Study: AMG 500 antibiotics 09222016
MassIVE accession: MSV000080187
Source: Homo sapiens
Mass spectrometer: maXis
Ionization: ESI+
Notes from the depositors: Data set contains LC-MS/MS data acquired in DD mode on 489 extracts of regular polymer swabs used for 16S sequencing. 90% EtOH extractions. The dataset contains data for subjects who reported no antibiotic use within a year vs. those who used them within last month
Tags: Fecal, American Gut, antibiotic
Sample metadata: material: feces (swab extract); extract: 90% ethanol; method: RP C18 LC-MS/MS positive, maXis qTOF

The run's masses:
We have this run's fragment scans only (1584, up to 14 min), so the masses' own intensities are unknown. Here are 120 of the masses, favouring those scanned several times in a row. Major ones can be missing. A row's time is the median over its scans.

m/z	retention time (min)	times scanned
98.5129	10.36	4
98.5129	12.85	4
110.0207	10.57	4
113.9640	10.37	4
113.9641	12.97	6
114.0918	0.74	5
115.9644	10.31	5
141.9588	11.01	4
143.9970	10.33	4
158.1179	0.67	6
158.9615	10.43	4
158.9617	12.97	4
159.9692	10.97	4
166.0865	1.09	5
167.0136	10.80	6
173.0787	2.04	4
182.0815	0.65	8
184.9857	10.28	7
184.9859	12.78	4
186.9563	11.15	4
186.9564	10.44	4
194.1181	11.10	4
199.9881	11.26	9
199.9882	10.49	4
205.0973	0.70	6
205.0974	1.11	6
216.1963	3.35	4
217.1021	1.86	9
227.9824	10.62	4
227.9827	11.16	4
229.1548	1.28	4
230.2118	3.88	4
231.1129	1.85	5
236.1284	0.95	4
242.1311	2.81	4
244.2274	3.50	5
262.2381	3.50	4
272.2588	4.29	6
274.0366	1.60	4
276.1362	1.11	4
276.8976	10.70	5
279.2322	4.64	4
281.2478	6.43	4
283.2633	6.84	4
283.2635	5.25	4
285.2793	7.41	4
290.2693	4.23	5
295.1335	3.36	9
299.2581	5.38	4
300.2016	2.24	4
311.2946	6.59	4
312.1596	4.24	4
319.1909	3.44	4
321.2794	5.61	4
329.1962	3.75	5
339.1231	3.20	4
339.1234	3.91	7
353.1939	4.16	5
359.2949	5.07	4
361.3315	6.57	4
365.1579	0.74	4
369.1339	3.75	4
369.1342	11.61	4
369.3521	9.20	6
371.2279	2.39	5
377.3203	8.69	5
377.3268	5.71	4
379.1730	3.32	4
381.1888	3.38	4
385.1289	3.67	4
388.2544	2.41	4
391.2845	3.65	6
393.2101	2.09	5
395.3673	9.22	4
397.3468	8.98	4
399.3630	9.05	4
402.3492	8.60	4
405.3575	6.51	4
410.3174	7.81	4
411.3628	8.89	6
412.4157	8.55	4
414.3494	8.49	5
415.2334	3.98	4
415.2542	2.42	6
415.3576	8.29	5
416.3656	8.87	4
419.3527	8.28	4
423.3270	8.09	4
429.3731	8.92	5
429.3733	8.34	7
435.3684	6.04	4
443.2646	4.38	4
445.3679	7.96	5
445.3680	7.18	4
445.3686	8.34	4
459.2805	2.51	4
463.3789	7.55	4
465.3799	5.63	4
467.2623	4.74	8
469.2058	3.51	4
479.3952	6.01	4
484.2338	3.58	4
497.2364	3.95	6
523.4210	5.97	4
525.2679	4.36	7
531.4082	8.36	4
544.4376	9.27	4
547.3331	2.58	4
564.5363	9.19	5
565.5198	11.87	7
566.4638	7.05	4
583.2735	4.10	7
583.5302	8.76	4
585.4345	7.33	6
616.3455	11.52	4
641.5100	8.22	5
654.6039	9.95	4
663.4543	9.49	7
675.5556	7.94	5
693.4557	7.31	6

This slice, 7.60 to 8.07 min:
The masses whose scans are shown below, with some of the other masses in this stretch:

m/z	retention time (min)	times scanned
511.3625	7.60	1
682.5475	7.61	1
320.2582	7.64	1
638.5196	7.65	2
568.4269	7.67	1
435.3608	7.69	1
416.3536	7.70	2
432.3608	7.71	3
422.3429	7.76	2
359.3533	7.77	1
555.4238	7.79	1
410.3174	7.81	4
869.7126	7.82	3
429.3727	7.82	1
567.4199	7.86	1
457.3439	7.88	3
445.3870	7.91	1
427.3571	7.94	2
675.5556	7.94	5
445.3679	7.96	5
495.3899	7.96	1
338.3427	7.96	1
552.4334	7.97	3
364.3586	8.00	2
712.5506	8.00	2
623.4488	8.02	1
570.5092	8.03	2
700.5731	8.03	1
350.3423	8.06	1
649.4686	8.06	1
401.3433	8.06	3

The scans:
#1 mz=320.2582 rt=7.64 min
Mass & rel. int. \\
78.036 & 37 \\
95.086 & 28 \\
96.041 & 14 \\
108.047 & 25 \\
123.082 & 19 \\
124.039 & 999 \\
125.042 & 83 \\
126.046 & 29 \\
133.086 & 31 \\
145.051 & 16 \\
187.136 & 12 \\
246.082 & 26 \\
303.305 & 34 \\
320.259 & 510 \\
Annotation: The ion is C20H34NO2+. Class: Pyridines and derivatives.
Peak assignments:
  320.259: C20H34NO2+ (precursor)
  124.039: C6H6NO2+

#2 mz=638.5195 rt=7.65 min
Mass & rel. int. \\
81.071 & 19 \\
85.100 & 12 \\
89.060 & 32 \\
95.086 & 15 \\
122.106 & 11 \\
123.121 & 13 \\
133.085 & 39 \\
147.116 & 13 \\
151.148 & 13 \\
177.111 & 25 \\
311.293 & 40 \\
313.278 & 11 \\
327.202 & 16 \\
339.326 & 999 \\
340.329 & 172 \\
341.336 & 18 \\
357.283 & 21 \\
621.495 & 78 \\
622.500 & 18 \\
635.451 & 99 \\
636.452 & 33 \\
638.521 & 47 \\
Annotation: C34H72NO9+; most likely C34H68O9 as [M+NH4]+. No structure assigned.
Peak assignments:
  638.521: C34H72NO9+ (precursor)
  621.495: C34H69O9+ loss of NH3
  339.326: C22H43O2+
Chance of each structure for C34H68O9 [M+NH4]+:
  CCCCCCCCCCCCCCCCCCCC(=O)OCCOCCOCCOCCOCCOCCOCCO (in silico): 0.18
  CCCCCCCCC=CCCCCCCCCOCCOCCOCCOCCOCCOCCOCCOCCO: 0.07
  none of these: 0.75

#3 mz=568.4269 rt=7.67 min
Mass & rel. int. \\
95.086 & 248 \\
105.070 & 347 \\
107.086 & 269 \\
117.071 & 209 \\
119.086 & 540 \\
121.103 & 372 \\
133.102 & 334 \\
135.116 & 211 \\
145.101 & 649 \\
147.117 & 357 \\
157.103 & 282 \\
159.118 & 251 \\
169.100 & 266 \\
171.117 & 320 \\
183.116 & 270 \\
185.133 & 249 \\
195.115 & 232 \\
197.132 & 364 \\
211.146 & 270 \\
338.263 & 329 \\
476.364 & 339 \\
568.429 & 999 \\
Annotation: Fragments with one fitting formula: 171.117 C13H15+, 147.117 C11H15+, 145.101 C11H13+, 133.102 C10H13+, 119.086 C9H11+, 107.086 C8H11+, 105.070 C8H9+, 95.086 C7H11+.

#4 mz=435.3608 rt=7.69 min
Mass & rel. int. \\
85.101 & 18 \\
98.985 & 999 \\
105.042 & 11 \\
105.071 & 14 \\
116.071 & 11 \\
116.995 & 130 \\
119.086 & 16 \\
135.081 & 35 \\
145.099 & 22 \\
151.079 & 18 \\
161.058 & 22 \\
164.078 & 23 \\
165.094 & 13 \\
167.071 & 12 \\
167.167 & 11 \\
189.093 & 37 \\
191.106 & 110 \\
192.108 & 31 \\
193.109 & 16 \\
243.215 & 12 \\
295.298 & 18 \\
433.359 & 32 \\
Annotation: [M+H]+ of C24H51O4P; a weak lead is Tris(2-ethylhexyl)phosphate, CCCCC(CC)COP(=O)(OCC(CC)CCCC)OCC(CC)CCCC or something close to it. A better scan would help confirm this.
Peak assignments:
  98.985: H4O4P+
Chance of each structure for C24H51O4P [M+H]+:
  Tris(2-ethylhexyl)phosphate, CCCCC(CC)COP(=O)(OCC(CC)CCCC)OCC(CC)CCCC: 0.35
  trioctyl phosphate, CCCCCCCCOP(=O)(OCCCCCCCC)OCCCCCCCC: 0.03
  didodecyl hydrogen phosphate, CCCCCCCCCCCCOP(=O)(O)OCCCCCCCCCCCC: 0.03
  none of these: 0.59

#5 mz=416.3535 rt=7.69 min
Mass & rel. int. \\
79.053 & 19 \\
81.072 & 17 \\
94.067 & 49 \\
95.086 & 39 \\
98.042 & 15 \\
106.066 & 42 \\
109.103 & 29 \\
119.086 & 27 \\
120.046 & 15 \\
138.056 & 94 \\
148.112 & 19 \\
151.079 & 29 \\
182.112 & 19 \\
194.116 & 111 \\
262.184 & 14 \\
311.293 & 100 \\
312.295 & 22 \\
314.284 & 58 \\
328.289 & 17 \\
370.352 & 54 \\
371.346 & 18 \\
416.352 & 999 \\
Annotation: Best ion formula, uncertain: C27H46NO2+. A better scan would help confirm this.

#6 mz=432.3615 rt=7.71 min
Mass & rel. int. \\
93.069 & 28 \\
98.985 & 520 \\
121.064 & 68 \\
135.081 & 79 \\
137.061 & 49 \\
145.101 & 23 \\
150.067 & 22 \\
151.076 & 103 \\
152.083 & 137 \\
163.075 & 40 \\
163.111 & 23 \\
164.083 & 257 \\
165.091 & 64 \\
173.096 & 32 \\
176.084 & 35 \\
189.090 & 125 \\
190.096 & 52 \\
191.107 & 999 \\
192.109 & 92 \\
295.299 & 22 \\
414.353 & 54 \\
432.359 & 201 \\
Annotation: Fragments with one fitting formula: 151.076 C9H11O2+, 135.081 C9H11O+.

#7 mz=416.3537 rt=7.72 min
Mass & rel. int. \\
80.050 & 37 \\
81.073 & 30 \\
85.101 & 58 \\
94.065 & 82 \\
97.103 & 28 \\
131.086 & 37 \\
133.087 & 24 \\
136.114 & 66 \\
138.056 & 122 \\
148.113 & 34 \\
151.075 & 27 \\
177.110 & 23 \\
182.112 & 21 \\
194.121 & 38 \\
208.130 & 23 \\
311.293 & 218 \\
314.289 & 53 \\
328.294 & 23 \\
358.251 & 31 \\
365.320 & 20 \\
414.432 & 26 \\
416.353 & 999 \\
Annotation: Best ion formula, uncertain: C27H46NO2+. A better scan would help confirm this.

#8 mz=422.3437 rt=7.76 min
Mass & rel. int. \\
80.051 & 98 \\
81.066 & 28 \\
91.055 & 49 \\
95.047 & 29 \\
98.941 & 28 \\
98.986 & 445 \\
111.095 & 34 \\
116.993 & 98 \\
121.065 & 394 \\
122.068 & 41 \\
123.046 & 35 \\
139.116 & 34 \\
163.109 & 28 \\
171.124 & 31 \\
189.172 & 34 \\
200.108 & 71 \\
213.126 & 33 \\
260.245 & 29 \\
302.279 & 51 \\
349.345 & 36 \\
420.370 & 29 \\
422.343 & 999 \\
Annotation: Fragments with one fitting formula: 121.065 C8H9O+.

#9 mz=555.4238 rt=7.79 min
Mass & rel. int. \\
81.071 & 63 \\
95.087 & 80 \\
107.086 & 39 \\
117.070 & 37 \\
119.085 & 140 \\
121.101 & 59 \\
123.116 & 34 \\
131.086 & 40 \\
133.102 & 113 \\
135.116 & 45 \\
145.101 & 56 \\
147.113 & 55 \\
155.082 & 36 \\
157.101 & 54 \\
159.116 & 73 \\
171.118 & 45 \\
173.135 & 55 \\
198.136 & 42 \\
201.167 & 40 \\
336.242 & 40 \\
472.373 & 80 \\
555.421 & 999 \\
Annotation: C30H60NaO7+; most likely C30H60O7 as [M+Na]+. No structure assigned. Another ion of the same compound would help confirm this.
Peak assignments:
  555.421: C30H60NaO7+ (precursor)
  159.116: C12H15+
  157.101: C12H13+
  145.101: C11H13+
  133.102: C10H13+
  131.086: C10H11+
  123.116: C9H15+
  121.101: C9H13+
  119.085: C9H11+
  117.070: C9H9+
  107.086: C8H11+
  95.087: C7H11+
  81.071: C6H9+

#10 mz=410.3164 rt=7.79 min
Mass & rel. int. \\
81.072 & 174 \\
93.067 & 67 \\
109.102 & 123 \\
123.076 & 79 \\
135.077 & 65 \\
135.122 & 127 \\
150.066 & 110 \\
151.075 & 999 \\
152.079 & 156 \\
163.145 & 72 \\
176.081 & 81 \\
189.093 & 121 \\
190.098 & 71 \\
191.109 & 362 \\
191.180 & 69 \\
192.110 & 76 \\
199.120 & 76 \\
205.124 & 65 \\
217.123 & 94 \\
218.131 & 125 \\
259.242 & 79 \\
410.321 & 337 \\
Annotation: Not annotated.

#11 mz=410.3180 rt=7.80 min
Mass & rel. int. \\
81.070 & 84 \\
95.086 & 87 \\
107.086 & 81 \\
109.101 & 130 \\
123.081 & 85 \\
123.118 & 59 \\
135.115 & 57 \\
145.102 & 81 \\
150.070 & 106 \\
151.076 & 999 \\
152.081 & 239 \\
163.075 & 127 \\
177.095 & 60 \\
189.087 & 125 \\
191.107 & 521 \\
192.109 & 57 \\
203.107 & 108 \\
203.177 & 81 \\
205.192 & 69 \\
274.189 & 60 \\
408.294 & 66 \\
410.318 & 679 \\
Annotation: Fragments with one fitting formula: 151.076 C9H11O2+, 123.081 C8H11O+, 109.101 C8H13+, 107.086 C8H11+, 95.086 C7H11+, 81.070 C6H9+.

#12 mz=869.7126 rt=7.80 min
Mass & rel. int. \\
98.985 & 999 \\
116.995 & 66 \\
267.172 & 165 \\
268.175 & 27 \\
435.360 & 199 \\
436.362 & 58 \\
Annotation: Tentatively Tris(2-ethylhexyl)phosphate, CCCCC(CC)COP(=O)(OCC(CC)CCCC)OCC(CC)CCCC (C24H51O4P, [2M+H]+). Another ion of the same compound would help confirm this.
Peak assignments:
  435.360: C24H52O4P+
  267.172: C12H28O4P+
  98.985: H4O4P+

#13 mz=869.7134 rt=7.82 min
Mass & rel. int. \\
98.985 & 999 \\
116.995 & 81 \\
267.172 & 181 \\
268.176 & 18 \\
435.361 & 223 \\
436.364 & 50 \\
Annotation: Tentatively Tris(2-ethylhexyl)phosphate, CCCCC(CC)COP(=O)(OCC(CC)CCCC)OCC(CC)CCCC (C24H51O4P, [2M+H]+). Another ion of the same compound would help confirm this.
Peak assignments:
  435.361: C24H52O4P+
  267.172: C12H28O4P+
  98.985: H4O4P+

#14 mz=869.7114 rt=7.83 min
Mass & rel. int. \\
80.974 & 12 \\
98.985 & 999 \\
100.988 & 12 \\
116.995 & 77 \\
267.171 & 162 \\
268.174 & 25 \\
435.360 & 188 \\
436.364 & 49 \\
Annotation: Best ion formula, uncertain: C48H103O8P2+. Another ion of the same compound would help confirm this.
Peak assignments:
  435.360: C24H52O4P+
  267.171: C12H28O4P+
  98.985: H4O4P+

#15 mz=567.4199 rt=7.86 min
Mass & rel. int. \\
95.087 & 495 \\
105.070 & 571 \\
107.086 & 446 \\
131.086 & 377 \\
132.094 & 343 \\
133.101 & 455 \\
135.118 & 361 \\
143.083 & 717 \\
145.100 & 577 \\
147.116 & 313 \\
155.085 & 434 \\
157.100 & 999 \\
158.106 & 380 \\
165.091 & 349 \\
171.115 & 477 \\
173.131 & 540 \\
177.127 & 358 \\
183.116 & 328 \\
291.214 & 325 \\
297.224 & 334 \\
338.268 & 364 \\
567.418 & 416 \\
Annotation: The ion is C40H55O2+.

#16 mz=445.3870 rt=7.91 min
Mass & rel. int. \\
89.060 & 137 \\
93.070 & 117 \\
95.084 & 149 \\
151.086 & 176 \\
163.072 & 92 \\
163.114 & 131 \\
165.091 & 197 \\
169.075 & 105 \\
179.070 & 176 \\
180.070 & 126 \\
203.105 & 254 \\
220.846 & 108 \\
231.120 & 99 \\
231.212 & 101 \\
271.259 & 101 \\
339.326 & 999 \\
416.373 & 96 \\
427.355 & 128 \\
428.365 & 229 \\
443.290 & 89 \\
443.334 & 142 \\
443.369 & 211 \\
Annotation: Fragments with one fitting formula: 93.070 C7H9+, 89.060 C4H9O2+.

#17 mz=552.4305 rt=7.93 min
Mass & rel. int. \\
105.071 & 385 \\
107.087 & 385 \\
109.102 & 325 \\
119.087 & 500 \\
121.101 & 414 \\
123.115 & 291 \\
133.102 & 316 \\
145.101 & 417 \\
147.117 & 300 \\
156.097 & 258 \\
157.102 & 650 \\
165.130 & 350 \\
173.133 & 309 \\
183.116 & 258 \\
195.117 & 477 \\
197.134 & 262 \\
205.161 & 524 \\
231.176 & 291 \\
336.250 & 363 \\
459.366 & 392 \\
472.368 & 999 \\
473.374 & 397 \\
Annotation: Fragments with one fitting formula: 173.133 C13H17+, 147.117 C11H15+, 145.101 C11H13+, 121.101 C9H13+, 109.102 C8H13+, 105.071 C8H9+.

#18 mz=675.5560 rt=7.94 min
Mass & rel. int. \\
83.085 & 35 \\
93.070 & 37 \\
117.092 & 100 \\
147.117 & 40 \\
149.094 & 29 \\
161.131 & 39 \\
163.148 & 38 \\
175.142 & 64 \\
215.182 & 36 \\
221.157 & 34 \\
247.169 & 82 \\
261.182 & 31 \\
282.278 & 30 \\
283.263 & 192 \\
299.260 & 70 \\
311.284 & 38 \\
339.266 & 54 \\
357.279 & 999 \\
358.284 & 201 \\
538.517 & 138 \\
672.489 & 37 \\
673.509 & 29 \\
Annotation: C42H75O6+; most likely C42H74O6 as [M+H]+. No structure assigned. A better scan would help confirm this.
Peak assignments:
  357.279: C24H37O2+
  283.263: C18H35O2+
  117.092: C6H13O2+
Chance of each structure for C42H74O6 [M+H]+:
  CCCCCCC(O)CCCCCCCCCCC(=O)OC1CCC2(C)C(CCC3C2CC(O)C2(C)C(C(C)CCC(=O)O)CCC32)C1 (in silico): 0.07
  CCCCCCC(O)CCCCCCCCCCC(=O)OC1CCC2(C)C(C1)CC(O)C1C2CCC2(C)C(C(C)CCC(=O)O)CCC12 (in silico): 0.05
  none of these: 0.88

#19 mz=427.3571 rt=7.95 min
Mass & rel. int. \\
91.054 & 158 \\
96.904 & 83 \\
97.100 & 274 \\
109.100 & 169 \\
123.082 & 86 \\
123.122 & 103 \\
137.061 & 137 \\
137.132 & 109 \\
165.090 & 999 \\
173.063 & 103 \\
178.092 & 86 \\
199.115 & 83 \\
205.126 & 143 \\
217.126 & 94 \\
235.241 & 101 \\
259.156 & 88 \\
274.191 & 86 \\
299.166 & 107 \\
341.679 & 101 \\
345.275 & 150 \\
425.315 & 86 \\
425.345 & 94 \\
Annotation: Best ion formula, uncertain: C29H47O2+.

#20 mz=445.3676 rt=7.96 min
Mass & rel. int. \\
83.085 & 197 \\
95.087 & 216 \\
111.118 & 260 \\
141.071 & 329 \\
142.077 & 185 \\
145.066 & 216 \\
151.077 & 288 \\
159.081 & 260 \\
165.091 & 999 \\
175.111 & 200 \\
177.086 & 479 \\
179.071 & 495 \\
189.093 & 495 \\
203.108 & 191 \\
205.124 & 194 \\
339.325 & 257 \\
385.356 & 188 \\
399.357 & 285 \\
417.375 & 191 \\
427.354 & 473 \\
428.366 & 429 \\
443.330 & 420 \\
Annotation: Fragments with one fitting formula: 141.071 C11H9+, 83.085 C6H11+.

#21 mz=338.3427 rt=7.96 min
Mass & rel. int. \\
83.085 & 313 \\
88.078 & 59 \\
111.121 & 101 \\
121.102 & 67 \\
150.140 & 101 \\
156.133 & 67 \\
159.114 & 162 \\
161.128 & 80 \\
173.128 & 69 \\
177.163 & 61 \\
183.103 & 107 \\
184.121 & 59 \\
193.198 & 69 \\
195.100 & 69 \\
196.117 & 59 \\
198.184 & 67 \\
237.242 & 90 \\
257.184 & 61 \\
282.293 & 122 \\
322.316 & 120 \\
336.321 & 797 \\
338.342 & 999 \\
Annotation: The ion is C22H44NO+. A better scan would help confirm this.

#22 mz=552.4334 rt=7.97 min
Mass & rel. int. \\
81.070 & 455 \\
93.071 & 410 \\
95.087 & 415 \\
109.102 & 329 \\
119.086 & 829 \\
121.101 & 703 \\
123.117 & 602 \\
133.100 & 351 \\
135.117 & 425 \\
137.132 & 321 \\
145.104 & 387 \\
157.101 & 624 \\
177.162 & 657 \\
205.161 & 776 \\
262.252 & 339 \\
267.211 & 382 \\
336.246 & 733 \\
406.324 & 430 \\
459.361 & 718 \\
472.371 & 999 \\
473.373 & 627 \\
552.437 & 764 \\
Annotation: Fragments with one fitting formula: 135.117 C10H15+, 123.117 C9H15+, 121.101 C9H13+, 119.086 C9H11+, 81.070 C6H9+.

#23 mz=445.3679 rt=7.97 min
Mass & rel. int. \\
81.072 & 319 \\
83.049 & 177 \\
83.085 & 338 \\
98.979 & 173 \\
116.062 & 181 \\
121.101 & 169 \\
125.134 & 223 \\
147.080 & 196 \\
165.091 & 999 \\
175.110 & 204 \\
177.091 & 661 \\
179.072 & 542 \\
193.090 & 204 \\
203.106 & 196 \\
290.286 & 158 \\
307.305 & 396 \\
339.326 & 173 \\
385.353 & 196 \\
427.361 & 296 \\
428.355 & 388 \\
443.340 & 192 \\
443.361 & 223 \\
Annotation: The ion is C29H49O3+.

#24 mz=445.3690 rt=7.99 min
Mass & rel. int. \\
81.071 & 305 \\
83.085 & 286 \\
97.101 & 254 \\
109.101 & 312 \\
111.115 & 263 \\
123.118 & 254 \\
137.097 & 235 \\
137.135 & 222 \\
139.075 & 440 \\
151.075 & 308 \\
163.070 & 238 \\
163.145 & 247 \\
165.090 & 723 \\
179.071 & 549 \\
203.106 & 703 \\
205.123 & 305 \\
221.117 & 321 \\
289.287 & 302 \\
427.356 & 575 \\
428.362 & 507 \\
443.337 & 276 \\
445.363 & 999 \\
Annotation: Fragments with one fitting formula: 137.097 C9H13O+, 109.101 C8H13+, 97.101 C7H13+, 83.085 C6H11+.

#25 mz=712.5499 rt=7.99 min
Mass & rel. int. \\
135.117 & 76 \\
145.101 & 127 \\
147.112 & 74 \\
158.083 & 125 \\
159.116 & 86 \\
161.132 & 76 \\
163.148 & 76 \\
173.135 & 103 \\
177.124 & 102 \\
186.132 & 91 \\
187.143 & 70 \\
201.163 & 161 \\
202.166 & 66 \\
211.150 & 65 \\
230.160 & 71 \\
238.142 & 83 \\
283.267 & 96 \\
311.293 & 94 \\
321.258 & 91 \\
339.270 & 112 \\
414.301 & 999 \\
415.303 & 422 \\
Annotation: Best ion formula, uncertain: C44H74NO6+. A better scan would help confirm this.
Peak assignments:
  414.301: C26H40NO3+
  321.258: C24H33+
  163.148: C12H19+
  161.132: C12H17+
  159.116: C12H15+
  145.101: C11H13+
  135.117: C10H15+
Chance of each structure for C44H73NO6 [M+H]+:
  CCCCCC=CCC=CCCCCCCCC(=O)OC1CCC2(C)C(CCC3C2CC(O)C2(C)C(C(C)CCC(=O)NCC(=O)O)CCC32)C1: 0.29
  none of these: 0.71

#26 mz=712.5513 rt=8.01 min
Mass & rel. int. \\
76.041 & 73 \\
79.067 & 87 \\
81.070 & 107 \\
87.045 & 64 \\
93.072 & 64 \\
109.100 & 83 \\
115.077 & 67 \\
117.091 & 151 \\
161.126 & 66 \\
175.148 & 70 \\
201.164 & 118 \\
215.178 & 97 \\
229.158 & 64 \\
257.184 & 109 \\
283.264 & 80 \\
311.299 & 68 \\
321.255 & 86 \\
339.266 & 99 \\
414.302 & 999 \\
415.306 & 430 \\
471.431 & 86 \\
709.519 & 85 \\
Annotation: C44H74NO6+; most likely C44H73NO6 as [M+H]+. No structure assigned.
Peak assignments:
  414.302: C26H40NO3+
  283.264: C18H35O2+
  201.164: C15H21+
  175.148: C13H19+
  117.091: C6H13O2+
  81.070: C6H9+
Chance of each structure for C44H73NO6 [M+H]+:
  CCCCCC=CCC=CCCCCCCCC(=O)OC1CCC2(C)C(CCC3C2CC(O)C2(C)C(C(C)CCC(=O)NCC(=O)O)CCC32)C1: 0.35
  none of these: 0.65

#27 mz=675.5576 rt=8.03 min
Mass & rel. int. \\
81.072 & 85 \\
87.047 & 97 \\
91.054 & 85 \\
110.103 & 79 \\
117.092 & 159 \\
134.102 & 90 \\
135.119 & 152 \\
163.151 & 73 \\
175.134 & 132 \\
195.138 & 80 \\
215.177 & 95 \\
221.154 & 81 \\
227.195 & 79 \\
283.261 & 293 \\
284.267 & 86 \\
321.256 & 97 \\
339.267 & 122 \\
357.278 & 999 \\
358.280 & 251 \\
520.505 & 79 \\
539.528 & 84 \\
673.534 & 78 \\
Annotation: Best ion formula, uncertain: C42H75O6+.

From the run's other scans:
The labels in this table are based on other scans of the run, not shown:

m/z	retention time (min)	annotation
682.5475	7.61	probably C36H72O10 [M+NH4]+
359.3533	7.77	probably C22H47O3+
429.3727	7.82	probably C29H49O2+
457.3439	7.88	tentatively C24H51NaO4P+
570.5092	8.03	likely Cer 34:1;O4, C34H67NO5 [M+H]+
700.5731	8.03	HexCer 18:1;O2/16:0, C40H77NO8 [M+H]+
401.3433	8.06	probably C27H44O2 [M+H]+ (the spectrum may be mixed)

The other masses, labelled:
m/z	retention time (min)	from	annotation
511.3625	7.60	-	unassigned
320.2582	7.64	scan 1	C20H34NO2+
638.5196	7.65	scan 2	probably C34H68O9 [M+NH4]+
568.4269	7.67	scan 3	unassigned
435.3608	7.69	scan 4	tentatively Tris(2-ethylhexyl)phosphate or an isomer, C24H51O4P [M+H]+, usually a lab contaminant
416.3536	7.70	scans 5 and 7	tentatively C27H46NO2+
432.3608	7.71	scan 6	unassigned
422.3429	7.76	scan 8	unassigned
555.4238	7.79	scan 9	probably C30H60O7 [M+Na]+
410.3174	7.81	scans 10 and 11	unassigned
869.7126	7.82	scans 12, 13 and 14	tentatively Tris(2-ethylhexyl)phosphate, C24H51O4P [2M+H]+, usually a lab contaminant
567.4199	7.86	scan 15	probably C40H55O2+
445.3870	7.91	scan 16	unassigned
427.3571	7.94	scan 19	tentatively C29H47O2+
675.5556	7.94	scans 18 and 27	probably C42H74O6 [M+H]+
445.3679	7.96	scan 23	probably C29H49O3+
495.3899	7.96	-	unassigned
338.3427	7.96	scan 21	probably C22H44NO+
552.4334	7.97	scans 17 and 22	unassigned
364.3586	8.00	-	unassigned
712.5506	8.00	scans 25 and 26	probably C44H73NO6 [M+H]+
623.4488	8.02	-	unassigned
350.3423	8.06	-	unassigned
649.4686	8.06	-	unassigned